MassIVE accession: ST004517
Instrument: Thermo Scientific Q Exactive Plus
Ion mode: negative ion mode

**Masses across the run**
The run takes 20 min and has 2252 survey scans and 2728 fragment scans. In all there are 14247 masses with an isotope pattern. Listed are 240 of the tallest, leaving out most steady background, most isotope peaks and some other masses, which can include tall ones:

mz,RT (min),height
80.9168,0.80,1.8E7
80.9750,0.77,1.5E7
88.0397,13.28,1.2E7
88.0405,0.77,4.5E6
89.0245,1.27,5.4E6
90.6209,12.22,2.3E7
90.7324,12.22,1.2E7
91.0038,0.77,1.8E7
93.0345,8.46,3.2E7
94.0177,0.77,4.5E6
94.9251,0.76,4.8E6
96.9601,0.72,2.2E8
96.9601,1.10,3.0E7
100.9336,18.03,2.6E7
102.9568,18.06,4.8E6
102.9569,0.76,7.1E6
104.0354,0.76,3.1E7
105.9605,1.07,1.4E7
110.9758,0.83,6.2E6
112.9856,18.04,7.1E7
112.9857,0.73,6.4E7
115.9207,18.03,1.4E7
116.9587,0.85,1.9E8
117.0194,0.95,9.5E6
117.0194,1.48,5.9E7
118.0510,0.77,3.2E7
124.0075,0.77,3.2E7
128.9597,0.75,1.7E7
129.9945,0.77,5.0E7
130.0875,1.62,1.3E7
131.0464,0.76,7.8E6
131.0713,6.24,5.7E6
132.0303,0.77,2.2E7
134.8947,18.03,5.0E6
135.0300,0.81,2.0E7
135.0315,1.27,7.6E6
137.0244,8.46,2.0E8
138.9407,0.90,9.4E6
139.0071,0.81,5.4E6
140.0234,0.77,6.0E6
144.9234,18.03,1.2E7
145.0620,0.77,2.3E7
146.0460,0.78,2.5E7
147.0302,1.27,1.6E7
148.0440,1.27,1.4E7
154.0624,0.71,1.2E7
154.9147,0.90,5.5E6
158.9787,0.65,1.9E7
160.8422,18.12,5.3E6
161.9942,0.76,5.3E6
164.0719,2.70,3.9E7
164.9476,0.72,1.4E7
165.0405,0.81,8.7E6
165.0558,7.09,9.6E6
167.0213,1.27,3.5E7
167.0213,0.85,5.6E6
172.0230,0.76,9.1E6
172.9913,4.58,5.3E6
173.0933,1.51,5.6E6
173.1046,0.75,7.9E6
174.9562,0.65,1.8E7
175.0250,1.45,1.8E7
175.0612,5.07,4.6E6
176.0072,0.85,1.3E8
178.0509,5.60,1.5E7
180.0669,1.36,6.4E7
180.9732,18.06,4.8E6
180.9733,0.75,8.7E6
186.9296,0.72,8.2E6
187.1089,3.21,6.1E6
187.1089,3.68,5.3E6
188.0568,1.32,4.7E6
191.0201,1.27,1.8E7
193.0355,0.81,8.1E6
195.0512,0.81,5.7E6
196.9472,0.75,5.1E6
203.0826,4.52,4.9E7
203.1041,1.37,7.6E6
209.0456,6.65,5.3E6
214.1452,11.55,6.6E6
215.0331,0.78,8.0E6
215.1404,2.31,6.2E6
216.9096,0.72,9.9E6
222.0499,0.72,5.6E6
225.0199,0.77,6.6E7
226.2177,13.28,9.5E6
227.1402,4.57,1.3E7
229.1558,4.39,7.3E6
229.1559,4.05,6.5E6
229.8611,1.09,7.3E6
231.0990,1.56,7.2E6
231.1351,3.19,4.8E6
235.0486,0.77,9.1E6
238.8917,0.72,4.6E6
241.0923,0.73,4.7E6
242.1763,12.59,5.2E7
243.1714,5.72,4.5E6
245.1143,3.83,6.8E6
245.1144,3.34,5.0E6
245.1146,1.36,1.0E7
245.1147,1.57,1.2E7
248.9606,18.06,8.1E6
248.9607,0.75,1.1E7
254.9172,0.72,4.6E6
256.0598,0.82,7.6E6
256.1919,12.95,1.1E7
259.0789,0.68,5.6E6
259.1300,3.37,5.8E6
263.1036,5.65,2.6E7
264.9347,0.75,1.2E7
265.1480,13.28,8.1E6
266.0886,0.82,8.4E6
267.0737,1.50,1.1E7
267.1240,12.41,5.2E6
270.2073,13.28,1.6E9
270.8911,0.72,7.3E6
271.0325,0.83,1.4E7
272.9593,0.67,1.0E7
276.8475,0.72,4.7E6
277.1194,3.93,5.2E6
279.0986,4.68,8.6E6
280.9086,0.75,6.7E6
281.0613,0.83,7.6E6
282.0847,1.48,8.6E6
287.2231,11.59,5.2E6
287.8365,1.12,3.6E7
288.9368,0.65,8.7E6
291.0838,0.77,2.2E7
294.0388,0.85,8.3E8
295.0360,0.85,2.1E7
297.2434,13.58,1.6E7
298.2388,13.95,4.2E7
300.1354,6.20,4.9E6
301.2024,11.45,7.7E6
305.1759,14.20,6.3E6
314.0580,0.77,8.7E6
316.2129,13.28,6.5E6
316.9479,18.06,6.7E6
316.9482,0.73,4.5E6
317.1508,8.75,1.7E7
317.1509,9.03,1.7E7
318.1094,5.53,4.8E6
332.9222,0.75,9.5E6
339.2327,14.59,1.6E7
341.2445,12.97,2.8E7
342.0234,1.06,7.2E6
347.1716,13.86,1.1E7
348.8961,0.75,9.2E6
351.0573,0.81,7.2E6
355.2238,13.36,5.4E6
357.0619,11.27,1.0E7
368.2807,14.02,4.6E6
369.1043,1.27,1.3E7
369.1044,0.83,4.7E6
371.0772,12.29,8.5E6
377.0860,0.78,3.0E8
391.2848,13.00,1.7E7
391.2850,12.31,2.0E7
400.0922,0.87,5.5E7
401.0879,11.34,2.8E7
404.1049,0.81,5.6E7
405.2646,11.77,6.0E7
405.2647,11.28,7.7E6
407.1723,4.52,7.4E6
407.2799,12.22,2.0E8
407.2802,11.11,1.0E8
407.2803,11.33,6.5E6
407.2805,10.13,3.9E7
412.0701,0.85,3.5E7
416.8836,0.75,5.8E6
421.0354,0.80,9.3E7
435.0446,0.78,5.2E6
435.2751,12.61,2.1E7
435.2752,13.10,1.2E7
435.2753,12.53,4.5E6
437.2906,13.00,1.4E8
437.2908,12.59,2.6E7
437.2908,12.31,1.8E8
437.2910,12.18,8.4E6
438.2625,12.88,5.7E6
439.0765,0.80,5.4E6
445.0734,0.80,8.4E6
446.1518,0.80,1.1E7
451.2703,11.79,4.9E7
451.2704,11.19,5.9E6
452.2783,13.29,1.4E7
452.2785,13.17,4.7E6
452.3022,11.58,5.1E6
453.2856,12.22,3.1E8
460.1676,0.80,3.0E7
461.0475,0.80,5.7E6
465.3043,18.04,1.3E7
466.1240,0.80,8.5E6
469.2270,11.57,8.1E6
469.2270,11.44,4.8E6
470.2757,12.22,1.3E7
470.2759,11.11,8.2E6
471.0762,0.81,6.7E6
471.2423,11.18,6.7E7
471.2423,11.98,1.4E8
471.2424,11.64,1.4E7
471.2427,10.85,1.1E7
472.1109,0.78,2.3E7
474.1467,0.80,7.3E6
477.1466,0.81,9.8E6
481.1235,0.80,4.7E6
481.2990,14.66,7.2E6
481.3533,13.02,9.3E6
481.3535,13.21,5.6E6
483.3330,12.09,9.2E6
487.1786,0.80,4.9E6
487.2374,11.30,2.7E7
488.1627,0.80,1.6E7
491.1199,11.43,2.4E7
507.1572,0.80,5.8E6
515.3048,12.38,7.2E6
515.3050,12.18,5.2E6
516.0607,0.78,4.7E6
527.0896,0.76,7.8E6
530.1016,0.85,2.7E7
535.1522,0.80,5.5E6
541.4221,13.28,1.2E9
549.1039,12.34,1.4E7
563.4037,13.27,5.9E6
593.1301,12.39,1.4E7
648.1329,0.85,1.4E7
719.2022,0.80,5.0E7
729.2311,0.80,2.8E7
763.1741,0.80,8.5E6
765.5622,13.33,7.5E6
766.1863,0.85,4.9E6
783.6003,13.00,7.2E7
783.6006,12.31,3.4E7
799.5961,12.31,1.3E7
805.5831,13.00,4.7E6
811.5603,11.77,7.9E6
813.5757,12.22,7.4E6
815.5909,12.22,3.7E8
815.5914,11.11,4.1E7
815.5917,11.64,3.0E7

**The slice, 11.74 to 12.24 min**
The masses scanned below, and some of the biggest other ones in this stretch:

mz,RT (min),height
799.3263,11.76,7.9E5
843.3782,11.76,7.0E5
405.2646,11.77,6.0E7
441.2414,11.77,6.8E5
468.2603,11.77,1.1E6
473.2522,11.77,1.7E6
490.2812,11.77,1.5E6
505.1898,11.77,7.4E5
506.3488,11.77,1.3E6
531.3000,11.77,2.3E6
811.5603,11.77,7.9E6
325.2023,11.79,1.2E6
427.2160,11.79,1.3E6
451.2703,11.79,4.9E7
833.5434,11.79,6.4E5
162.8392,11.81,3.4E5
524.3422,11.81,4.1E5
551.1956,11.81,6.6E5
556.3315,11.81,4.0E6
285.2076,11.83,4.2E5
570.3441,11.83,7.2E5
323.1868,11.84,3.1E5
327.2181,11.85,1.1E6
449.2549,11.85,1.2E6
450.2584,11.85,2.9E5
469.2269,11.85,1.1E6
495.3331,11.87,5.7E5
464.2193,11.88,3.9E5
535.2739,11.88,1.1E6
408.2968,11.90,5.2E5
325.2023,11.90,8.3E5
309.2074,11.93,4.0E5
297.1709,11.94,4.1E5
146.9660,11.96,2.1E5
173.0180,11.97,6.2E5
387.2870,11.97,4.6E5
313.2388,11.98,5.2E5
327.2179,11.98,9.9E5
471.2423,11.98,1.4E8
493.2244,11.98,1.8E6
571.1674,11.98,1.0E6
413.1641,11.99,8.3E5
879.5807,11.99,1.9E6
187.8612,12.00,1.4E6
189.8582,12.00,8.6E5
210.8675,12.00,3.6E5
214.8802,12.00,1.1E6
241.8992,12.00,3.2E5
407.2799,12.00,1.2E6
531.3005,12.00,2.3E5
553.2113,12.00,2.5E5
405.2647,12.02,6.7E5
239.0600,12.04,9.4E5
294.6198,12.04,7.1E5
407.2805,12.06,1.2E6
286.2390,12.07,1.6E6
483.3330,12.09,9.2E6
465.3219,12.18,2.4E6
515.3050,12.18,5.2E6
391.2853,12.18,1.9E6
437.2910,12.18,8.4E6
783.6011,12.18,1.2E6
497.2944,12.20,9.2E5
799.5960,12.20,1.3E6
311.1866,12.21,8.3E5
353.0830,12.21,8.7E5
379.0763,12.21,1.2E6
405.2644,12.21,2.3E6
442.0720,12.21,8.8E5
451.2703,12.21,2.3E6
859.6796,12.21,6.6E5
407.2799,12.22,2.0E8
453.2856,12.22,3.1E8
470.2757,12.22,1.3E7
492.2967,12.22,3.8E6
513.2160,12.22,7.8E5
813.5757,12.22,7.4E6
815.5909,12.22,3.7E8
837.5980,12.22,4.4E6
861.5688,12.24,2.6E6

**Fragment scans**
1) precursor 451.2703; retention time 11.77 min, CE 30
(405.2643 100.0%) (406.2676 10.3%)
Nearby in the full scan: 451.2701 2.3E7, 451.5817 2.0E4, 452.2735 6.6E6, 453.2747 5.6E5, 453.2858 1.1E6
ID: The ion is C25H39O7-. (p = 1.00). Class: Steroids and steroid derivatives.
Annotated peaks:
- 405.2643 C24H37O5- loss of CH2O2

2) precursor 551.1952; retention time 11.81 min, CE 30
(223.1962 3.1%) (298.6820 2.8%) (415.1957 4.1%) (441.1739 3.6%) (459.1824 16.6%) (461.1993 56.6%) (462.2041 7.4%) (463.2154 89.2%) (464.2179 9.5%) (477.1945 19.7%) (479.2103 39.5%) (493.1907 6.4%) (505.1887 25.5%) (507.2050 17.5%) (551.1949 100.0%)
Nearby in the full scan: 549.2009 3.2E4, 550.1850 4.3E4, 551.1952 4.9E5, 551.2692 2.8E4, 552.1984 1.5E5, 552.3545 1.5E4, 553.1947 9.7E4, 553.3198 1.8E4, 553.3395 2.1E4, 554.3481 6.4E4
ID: Losses from the precursor: CO2 to 507.2050, CH2O2 to 505.1887, C2H2O3 to 477.1945. No confident formula. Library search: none.

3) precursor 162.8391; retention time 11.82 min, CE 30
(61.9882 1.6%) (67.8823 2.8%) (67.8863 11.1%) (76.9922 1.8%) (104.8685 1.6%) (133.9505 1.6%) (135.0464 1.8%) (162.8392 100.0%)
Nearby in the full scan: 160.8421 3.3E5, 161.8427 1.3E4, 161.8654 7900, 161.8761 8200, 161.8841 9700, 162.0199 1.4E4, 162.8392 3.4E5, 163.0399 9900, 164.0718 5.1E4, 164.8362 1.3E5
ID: Reads as inorganic or metal-containing ion. (p = 0.65)

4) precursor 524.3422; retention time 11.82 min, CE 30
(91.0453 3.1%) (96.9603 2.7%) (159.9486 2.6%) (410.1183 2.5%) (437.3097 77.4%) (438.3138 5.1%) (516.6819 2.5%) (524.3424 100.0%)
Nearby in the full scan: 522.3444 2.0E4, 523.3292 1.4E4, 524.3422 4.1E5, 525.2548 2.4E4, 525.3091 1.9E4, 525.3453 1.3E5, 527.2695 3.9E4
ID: Candidate ion formulas, none certain: C29H50NO5S- 0.66. Top candidate: [M-H]- of C29H51NO5S. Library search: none.

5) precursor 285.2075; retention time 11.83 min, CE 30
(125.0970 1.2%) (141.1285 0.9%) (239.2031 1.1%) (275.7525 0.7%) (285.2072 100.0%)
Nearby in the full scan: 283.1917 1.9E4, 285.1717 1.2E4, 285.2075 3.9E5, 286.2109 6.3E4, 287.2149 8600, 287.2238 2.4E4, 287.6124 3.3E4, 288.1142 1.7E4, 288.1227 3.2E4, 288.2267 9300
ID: The ion is C16H29O4-. (p = 0.99).
Annotated peaks:
- 285.2072 C16H29O4- (precursor)
- 141.1285 C9H17O-
- 125.0970 C8H13O-

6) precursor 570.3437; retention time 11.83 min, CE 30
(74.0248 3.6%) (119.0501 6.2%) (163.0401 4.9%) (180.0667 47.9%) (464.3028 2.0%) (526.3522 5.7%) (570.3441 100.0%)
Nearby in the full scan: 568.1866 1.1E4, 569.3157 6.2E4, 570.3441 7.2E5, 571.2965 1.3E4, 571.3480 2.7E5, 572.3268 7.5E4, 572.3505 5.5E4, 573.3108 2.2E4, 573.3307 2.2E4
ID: The ion is C33H48NO7-. (p = 1.00). Class: Steroids and steroid derivatives.
Annotated peaks:
- 570.3441 C33H48NO7- (precursor)
- 526.3522 C32H48NO5- loss of CO2
- 464.3028 C26H42NO6-
- 180.0667 C9H10NO3-
- 163.0401 C9H7O3-
- 119.0501 C8H7O-
- 74.0248 C2H4NO2-

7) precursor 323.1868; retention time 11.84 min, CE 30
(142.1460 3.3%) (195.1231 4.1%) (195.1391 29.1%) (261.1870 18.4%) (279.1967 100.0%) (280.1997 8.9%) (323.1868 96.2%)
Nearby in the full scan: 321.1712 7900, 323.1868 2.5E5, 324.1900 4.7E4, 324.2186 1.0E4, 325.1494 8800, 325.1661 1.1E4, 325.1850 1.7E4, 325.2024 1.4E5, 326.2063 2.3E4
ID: C18H27O5-; most likely C18H28O5 as [M-H]-. No structure assigned. (p = 0.87).
Ranked candidates for C18H28O5 [M-H]-:
- Hymeglusin, CC(=CC(=O)O)C=C(C)CC(C)CCCCC1OC(=O)C1CO: 0.20
- not listed: 0.80
Annotated peaks:
- 323.1868 C18H27O5- (precursor)
- 279.1967 C17H27O3- loss of CO2
- 195.1391 C12H19O2-
- 195.1231 C8H19O5-

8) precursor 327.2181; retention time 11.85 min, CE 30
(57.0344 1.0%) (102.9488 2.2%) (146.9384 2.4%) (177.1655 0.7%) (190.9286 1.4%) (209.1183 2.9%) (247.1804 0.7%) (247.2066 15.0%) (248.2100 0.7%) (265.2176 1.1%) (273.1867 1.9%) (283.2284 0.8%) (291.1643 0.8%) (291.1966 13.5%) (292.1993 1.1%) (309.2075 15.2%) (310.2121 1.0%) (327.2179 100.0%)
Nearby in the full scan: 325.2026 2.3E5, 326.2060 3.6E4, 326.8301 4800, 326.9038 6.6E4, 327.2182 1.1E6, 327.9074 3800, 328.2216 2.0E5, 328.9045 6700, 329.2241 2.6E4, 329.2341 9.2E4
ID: C18H31O5-; most likely C18H32O5 as [M-H]-. No structure assigned. (p = 0.96).
Ranked candidates for C18H32O5 [M-H]-:
- CCCCCC(O)C1C=CC(CCCCCCCC(=O)O)OO1: 0.08
- not listed: 0.92
Annotated peaks:
- 327.2179 C18H31O5- (precursor)
- 309.2075 C18H29O4- loss of H2O
- 291.1966 C18H27O3- loss of 2 H2O
- 283.2284 C17H31O3- loss of CO2
- 273.1867 C18H25O2- loss of 3 H2O
- 265.2176 C17H29O2- loss of CH2O3
- 247.2066 C17H27O- loss of CH4O4
- 209.1183 C12H17O3-
- 177.1655 C13H21-
- 57.0344 C3H5O-

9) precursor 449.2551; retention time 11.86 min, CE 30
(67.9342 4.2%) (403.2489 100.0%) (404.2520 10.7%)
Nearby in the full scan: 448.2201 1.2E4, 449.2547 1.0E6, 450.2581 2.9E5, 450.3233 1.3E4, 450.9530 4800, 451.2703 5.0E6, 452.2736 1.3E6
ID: The ion is C25H37O7-. (p = 0.95).
Annotated peaks:
- 403.2489 C24H35O5- loss of CH2O2

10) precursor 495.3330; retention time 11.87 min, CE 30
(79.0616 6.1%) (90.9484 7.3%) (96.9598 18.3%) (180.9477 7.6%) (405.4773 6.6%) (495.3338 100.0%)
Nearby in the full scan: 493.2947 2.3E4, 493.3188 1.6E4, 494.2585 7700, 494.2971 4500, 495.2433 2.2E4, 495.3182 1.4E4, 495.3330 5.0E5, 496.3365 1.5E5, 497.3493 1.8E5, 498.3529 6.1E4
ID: Best ion formula, uncertain: C28H47O7-. This scan alone may not settle the call.

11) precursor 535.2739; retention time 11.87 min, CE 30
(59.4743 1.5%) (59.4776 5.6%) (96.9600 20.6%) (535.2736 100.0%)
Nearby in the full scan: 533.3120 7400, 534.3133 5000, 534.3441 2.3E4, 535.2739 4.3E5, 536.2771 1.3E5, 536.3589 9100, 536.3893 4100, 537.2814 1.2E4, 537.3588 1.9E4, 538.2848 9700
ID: C27H44NaO7S-; most likely C27H46O7S as [M+Na-2H]-. No structure assigned. Another ion of the same compound would help confirm this. (p = 0.75).
Annotated peaks:
- 535.2736 C27H44NaO7S- (precursor)
- 96.9600 HO4S-

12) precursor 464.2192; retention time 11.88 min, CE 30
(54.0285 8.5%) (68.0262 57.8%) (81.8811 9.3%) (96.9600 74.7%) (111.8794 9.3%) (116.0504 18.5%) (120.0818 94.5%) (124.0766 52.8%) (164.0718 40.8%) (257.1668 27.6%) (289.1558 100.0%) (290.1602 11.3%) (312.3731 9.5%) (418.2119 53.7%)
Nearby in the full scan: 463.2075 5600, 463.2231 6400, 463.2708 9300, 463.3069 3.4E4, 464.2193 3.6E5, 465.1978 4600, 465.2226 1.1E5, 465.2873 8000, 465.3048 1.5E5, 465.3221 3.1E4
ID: The ion is C26H30N3O5-. (p = 0.94).
Annotated peaks:
- 289.1558 C16H21N2O3-
- 257.1668 C16H21N2O-
- 164.0718 C9H10NO2-
- 124.0766 C7H10NO-
- 120.0818 C8H10N-
- 116.0504 C8H6N-

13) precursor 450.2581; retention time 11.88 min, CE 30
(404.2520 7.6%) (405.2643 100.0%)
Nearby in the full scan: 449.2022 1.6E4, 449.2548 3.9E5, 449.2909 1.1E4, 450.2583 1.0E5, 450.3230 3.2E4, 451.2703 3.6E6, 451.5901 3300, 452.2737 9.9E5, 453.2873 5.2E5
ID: The ion is C25H37O7-. (p = 0.93) Class: Steroids and steroid derivatives. What was isolated is the M+1 isotope of that ion.

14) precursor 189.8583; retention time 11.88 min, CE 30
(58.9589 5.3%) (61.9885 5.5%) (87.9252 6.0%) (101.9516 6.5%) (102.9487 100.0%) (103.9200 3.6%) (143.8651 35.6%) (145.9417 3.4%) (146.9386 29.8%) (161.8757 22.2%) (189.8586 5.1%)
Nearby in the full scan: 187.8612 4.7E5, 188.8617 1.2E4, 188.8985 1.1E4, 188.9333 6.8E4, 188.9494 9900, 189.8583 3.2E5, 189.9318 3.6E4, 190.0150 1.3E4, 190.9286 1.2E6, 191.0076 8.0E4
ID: Reads as inorganic or metal-containing ion. (p = 0.80)

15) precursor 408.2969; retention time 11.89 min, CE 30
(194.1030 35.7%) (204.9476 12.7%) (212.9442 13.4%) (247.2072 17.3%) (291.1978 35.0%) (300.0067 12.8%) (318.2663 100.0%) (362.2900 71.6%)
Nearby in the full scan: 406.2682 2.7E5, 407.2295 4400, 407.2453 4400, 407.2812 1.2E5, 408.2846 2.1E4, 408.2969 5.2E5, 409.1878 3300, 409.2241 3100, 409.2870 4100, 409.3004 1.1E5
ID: Best ion formula, uncertain: C20H42NO7-. This scan alone may not settle the call.

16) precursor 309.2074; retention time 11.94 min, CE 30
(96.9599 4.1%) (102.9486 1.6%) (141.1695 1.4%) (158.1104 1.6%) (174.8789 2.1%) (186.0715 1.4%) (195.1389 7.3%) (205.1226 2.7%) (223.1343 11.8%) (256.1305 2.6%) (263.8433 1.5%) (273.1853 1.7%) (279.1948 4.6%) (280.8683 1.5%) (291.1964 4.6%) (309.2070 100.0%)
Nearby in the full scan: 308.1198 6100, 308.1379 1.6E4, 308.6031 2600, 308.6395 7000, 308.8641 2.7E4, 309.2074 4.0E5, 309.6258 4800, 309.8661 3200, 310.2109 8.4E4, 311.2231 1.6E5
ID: C18H29O4-; most likely C18H30O4 as [M-H]-. No structure assigned. (p = 0.85).
Annotated peaks:
- 309.2070 C18H29O4- (precursor)
- 291.1964 C18H27O3- loss of H2O
- 273.1853 C18H25O2- loss of 2 H2O
- 223.1343 C13H19O3- loss of C5H10O
- 205.1226 C13H17O2-
- 195.1389 C12H19O2-
- 158.1104 C12H14-•

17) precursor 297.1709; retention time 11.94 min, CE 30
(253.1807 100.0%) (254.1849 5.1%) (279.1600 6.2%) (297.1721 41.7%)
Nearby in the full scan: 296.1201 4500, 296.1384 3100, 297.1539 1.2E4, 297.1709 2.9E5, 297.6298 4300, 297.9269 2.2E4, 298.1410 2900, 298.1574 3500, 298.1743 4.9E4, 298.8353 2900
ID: C16H25O5-; most likely C16H26O5 as [M-H]-. No structure assigned. (p = 0.82).
Annotated peaks:
- 297.1721 C16H25O5- (precursor)
- 279.1600 C16H23O4- loss of H2O
- 253.1807 C15H25O3- loss of CO2

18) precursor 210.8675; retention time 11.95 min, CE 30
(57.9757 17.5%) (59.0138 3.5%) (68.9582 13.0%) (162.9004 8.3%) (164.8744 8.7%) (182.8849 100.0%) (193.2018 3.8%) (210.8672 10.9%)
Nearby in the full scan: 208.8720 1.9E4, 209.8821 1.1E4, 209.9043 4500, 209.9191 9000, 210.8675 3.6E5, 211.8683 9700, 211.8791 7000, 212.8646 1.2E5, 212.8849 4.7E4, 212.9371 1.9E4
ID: Reads as inorganic or metal-containing ion. (p = 0.80)

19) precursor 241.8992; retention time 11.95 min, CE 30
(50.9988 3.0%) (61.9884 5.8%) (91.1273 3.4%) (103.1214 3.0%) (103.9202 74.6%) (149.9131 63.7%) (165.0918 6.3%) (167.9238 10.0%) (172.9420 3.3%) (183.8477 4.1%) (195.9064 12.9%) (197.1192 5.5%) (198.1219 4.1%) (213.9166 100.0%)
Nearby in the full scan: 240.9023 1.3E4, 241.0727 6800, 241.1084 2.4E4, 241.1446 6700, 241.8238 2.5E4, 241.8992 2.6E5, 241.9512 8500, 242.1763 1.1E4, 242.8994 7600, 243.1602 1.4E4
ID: Reads as inorganic or metal-containing ion. (p = 0.80)

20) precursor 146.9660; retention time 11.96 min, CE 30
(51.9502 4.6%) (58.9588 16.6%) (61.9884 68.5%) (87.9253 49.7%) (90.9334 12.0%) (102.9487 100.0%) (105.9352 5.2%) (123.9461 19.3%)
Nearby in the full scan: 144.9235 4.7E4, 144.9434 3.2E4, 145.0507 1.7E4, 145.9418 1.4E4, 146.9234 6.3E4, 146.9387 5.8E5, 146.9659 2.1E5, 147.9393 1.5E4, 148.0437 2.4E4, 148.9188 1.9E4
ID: Reads as inorganic or metal-containing ion. (p = 0.80) The spectrum may be mixed.

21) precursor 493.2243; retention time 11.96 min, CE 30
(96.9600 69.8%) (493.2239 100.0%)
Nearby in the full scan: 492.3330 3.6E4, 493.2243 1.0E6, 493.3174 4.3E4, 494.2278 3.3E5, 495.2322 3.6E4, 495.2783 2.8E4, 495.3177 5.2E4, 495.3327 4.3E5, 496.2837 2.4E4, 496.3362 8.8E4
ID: [M+Na-2H]- of C24H40O7S; a weak lead is Ursodeoxycholic acid 3-sulfate, CC(CCC(=O)O)C1CCC2C3C(O)CC4CC(OS(=O)(=O)O)CCC4(C)C3CCC12C or something close to it. Another ion of the same compound would help confirm this. (p = 0.65).
Annotated peaks:
- 493.2239 C24H38NaO7S- (precursor)
- 96.9600 HO4S-

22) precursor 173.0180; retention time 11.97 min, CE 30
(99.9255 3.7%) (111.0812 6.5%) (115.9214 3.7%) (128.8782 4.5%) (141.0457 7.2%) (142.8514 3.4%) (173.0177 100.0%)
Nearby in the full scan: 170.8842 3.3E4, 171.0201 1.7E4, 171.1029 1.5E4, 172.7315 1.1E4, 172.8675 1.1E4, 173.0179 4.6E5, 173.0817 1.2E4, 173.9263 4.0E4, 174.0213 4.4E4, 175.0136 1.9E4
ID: C9H5N2S-; most likely C9H6N2S as [M-H]-. No structure assigned.

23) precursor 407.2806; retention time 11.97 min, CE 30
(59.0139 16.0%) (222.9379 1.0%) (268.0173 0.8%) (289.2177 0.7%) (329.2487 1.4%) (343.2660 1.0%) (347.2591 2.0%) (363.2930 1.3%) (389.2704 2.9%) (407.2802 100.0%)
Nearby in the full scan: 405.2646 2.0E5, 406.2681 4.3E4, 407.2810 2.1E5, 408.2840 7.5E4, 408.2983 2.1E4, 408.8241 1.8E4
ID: The ion is C24H39O5-. (p = 1.00). Class: Steroids and steroid derivatives.
Annotated peaks:
- 407.2802 C24H39O5- (precursor)
- 389.2704 C24H37O4- loss of H2O
- 347.2591 C22H35O3- loss of C2H4O2
- 329.2487 C22H33O2- loss of C2H6O3
- 289.2177 C19H29O2-
- 59.0139 C2H3O2-

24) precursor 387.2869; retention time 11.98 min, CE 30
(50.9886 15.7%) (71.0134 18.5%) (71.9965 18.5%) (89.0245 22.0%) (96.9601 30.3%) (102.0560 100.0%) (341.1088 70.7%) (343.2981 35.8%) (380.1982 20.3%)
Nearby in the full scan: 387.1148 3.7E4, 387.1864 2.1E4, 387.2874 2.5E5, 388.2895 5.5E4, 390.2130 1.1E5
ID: Best ion formula, uncertain: C20H39N2O5-.

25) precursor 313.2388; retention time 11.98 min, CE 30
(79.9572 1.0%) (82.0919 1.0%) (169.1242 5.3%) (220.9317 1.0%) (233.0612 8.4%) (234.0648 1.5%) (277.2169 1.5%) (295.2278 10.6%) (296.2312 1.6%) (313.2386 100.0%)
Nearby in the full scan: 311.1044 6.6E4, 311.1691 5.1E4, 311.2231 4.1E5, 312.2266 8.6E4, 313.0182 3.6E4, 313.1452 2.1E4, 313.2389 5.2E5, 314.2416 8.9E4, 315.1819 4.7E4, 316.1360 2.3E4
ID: The ion is C18H33O4-. (p = 0.98). Class: Fatty Acyls.
Annotated peaks:
- 313.2386 C18H33O4- (precursor)
- 295.2278 C18H31O3- loss of H2O
- 277.2169 C18H29O2- loss of 2 H2O
- 169.1242 C10H17O2-

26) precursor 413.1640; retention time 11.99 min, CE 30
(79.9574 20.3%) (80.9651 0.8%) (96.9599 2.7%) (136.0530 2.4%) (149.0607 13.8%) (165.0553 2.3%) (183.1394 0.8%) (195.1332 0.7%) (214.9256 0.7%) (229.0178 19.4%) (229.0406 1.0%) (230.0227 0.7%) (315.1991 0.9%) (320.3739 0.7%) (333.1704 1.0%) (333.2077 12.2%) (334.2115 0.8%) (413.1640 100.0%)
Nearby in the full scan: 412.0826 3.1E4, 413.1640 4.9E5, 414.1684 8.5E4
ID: C20H29O7S-; most likely C20H30O7S as [M-H]-. No structure assigned. (p = 0.94).
Annotated peaks:
- 413.1640 C20H29O7S- (precursor)
- 333.2077 C20H29O4- loss of SO3
- 333.1704 C19H25O5- loss of CH4O2S
- 229.0178 C9H9O5S-
- 183.1394 C11H19O2-
- 165.0553 C9H9O3-
- 149.0607 C9H9O2-
- 136.0530 C8H8O2-•
- 96.9599 HO4S-

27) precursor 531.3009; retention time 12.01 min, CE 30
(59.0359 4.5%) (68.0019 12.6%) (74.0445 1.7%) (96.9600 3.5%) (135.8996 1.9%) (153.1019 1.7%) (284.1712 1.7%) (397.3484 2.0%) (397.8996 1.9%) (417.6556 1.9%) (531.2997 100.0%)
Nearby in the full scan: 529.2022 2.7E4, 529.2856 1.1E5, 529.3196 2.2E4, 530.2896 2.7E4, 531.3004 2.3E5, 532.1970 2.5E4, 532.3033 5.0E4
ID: Best ion formula, uncertain: C27H47O8S-. This scan alone may not settle the call.

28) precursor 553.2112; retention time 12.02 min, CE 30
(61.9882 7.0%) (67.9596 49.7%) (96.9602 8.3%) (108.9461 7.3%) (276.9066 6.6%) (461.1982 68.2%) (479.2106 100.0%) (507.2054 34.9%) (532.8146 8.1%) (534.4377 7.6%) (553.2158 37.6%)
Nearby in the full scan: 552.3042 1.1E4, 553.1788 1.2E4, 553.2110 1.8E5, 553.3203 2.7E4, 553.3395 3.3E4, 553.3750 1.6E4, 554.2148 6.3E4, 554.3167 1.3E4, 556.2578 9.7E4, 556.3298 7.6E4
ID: Losses from the precursor: CH2O2 to 507.2054, C2H2O3 to 479.2106. No confident formula. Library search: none.

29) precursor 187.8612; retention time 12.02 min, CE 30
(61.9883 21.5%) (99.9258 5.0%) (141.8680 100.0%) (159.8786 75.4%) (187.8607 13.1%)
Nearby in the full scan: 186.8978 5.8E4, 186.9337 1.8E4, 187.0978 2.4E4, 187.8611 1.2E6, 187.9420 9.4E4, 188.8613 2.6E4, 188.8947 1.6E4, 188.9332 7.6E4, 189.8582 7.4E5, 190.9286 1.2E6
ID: Reads as inorganic or metal-containing ion. (p = 0.80)

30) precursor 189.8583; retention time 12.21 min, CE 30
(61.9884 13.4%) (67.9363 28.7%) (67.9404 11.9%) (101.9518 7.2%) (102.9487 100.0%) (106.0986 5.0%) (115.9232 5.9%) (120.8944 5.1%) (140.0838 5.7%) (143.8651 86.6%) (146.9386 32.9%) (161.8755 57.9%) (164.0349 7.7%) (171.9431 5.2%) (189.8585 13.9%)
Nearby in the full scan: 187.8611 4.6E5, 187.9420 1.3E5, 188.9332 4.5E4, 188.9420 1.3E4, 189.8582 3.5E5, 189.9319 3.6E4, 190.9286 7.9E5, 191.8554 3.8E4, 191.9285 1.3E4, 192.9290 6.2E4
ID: Reads as inorganic or metal-containing ion. (p = 0.80)

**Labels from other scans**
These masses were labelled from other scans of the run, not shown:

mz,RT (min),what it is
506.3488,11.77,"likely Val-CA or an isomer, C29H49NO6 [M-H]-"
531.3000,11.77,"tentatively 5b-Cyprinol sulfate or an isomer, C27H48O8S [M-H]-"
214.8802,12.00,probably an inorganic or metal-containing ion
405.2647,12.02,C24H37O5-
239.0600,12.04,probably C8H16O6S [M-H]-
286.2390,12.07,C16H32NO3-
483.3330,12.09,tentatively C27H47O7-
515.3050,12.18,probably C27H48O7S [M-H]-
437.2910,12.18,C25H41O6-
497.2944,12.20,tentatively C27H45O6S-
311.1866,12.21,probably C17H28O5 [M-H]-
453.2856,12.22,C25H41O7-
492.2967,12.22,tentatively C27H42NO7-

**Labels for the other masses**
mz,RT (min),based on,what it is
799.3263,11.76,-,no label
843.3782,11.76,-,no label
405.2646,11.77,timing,probably [M-H]- of the molecule that gives 451.2703 (C24H38O5)
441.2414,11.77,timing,probably [M+Cl]- of the molecule that gives 451.2703 (C24H38O5)
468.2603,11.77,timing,probably [M+NO3]- of the molecule that gives 451.2703 (C24H38O5)
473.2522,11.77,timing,probably [M-H+HCOONa]- of the molecule that gives 451.2703 (C24H38O5)
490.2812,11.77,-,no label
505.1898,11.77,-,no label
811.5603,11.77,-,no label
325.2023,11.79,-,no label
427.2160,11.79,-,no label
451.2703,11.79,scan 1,"C25H39O7-, which with 405.2646, 441.2414, 468.2603 and 473.2522 fits [M+HCOO]- of C24H38O5"
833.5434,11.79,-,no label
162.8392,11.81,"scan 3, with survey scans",probably an isotope peak of 160.8421
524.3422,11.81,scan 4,no label
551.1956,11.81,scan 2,no label
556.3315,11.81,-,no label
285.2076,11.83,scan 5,C16H29O4-
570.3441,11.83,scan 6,C33H48NO7-
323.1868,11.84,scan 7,probably C18H28O5 [M-H]-
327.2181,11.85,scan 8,probably C18H32O5 [M-H]-
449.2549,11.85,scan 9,C25H37O7-
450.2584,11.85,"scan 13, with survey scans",probably an isotope peak of 449.2549
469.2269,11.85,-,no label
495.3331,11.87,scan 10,tentatively C28H47O7-
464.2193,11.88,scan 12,C26H30N3O5-
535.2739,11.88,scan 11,probably C27H46O7S [M+Na-2H]-
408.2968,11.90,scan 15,tentatively C20H42NO7-
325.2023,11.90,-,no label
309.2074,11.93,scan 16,probably C18H30O4 [M-H]-
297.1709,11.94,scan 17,probably C16H26O5 [M-H]-
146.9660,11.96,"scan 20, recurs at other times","probably an inorganic or metal-containing ion (perhaps background, or a peak's tail)"
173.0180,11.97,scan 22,probably C9H6N2S [M-H]-
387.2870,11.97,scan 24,tentatively C20H39N2O5-
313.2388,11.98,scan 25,C18H33O4-
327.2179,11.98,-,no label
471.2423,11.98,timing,probably [M-H]- of the molecule that gives 493.2244 (tentatively Ursodeoxycholic acid 3-sulfate or an isomer)
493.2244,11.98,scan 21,"tentatively Ursodeoxycholic acid 3-sulfate or an isomer, C24H40O7S [M+Na-2H]-"
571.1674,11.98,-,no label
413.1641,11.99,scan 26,probably C20H30O7S [M-H]-
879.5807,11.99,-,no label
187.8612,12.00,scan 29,probably an inorganic or metal-containing ion
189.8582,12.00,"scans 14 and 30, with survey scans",probably an isotope peak of 187.8612
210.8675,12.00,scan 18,probably an inorganic or metal-containing ion
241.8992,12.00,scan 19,probably an inorganic or metal-containing ion
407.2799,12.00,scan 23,C24H39O5-
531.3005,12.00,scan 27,tentatively C27H47O8S-
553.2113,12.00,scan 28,no label
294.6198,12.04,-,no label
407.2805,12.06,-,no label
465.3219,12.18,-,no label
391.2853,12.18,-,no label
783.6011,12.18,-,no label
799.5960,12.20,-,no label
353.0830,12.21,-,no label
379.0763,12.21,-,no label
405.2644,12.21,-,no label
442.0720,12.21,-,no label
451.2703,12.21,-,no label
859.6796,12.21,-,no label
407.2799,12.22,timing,probably [M-H]- of the molecule that gives 453.2856 (C24H40O5)
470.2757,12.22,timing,probably [M+NO3]- of the molecule that gives 453.2856 (C24H40O5)
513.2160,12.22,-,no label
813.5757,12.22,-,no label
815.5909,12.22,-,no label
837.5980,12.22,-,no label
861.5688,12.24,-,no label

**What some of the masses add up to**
- At 11.79 min, 5 masses probably come from one molecule, C24H38O5: 451.2703 [M+HCOO]-, 405.2646 [M-H]-, 441.2414 [M+Cl]-, 468.2603 [M+NO3]- and 473.2522 [M-H+HCOONa]-.
- At 11.98 min, 2 masses probably come from one molecule, tentatively Ursodeoxycholic acid 3-sulfate or an isomer (C24H40O7S): 493.2244 [M+Na-2H]- and 471.2423 [M-H]-.
- At 12.22 min, 3 masses probably come from one molecule, C24H40O5: 453.2856 [M+HCOO]-, 407.2799 [M-H]- and 470.2757 [M+NO3]-.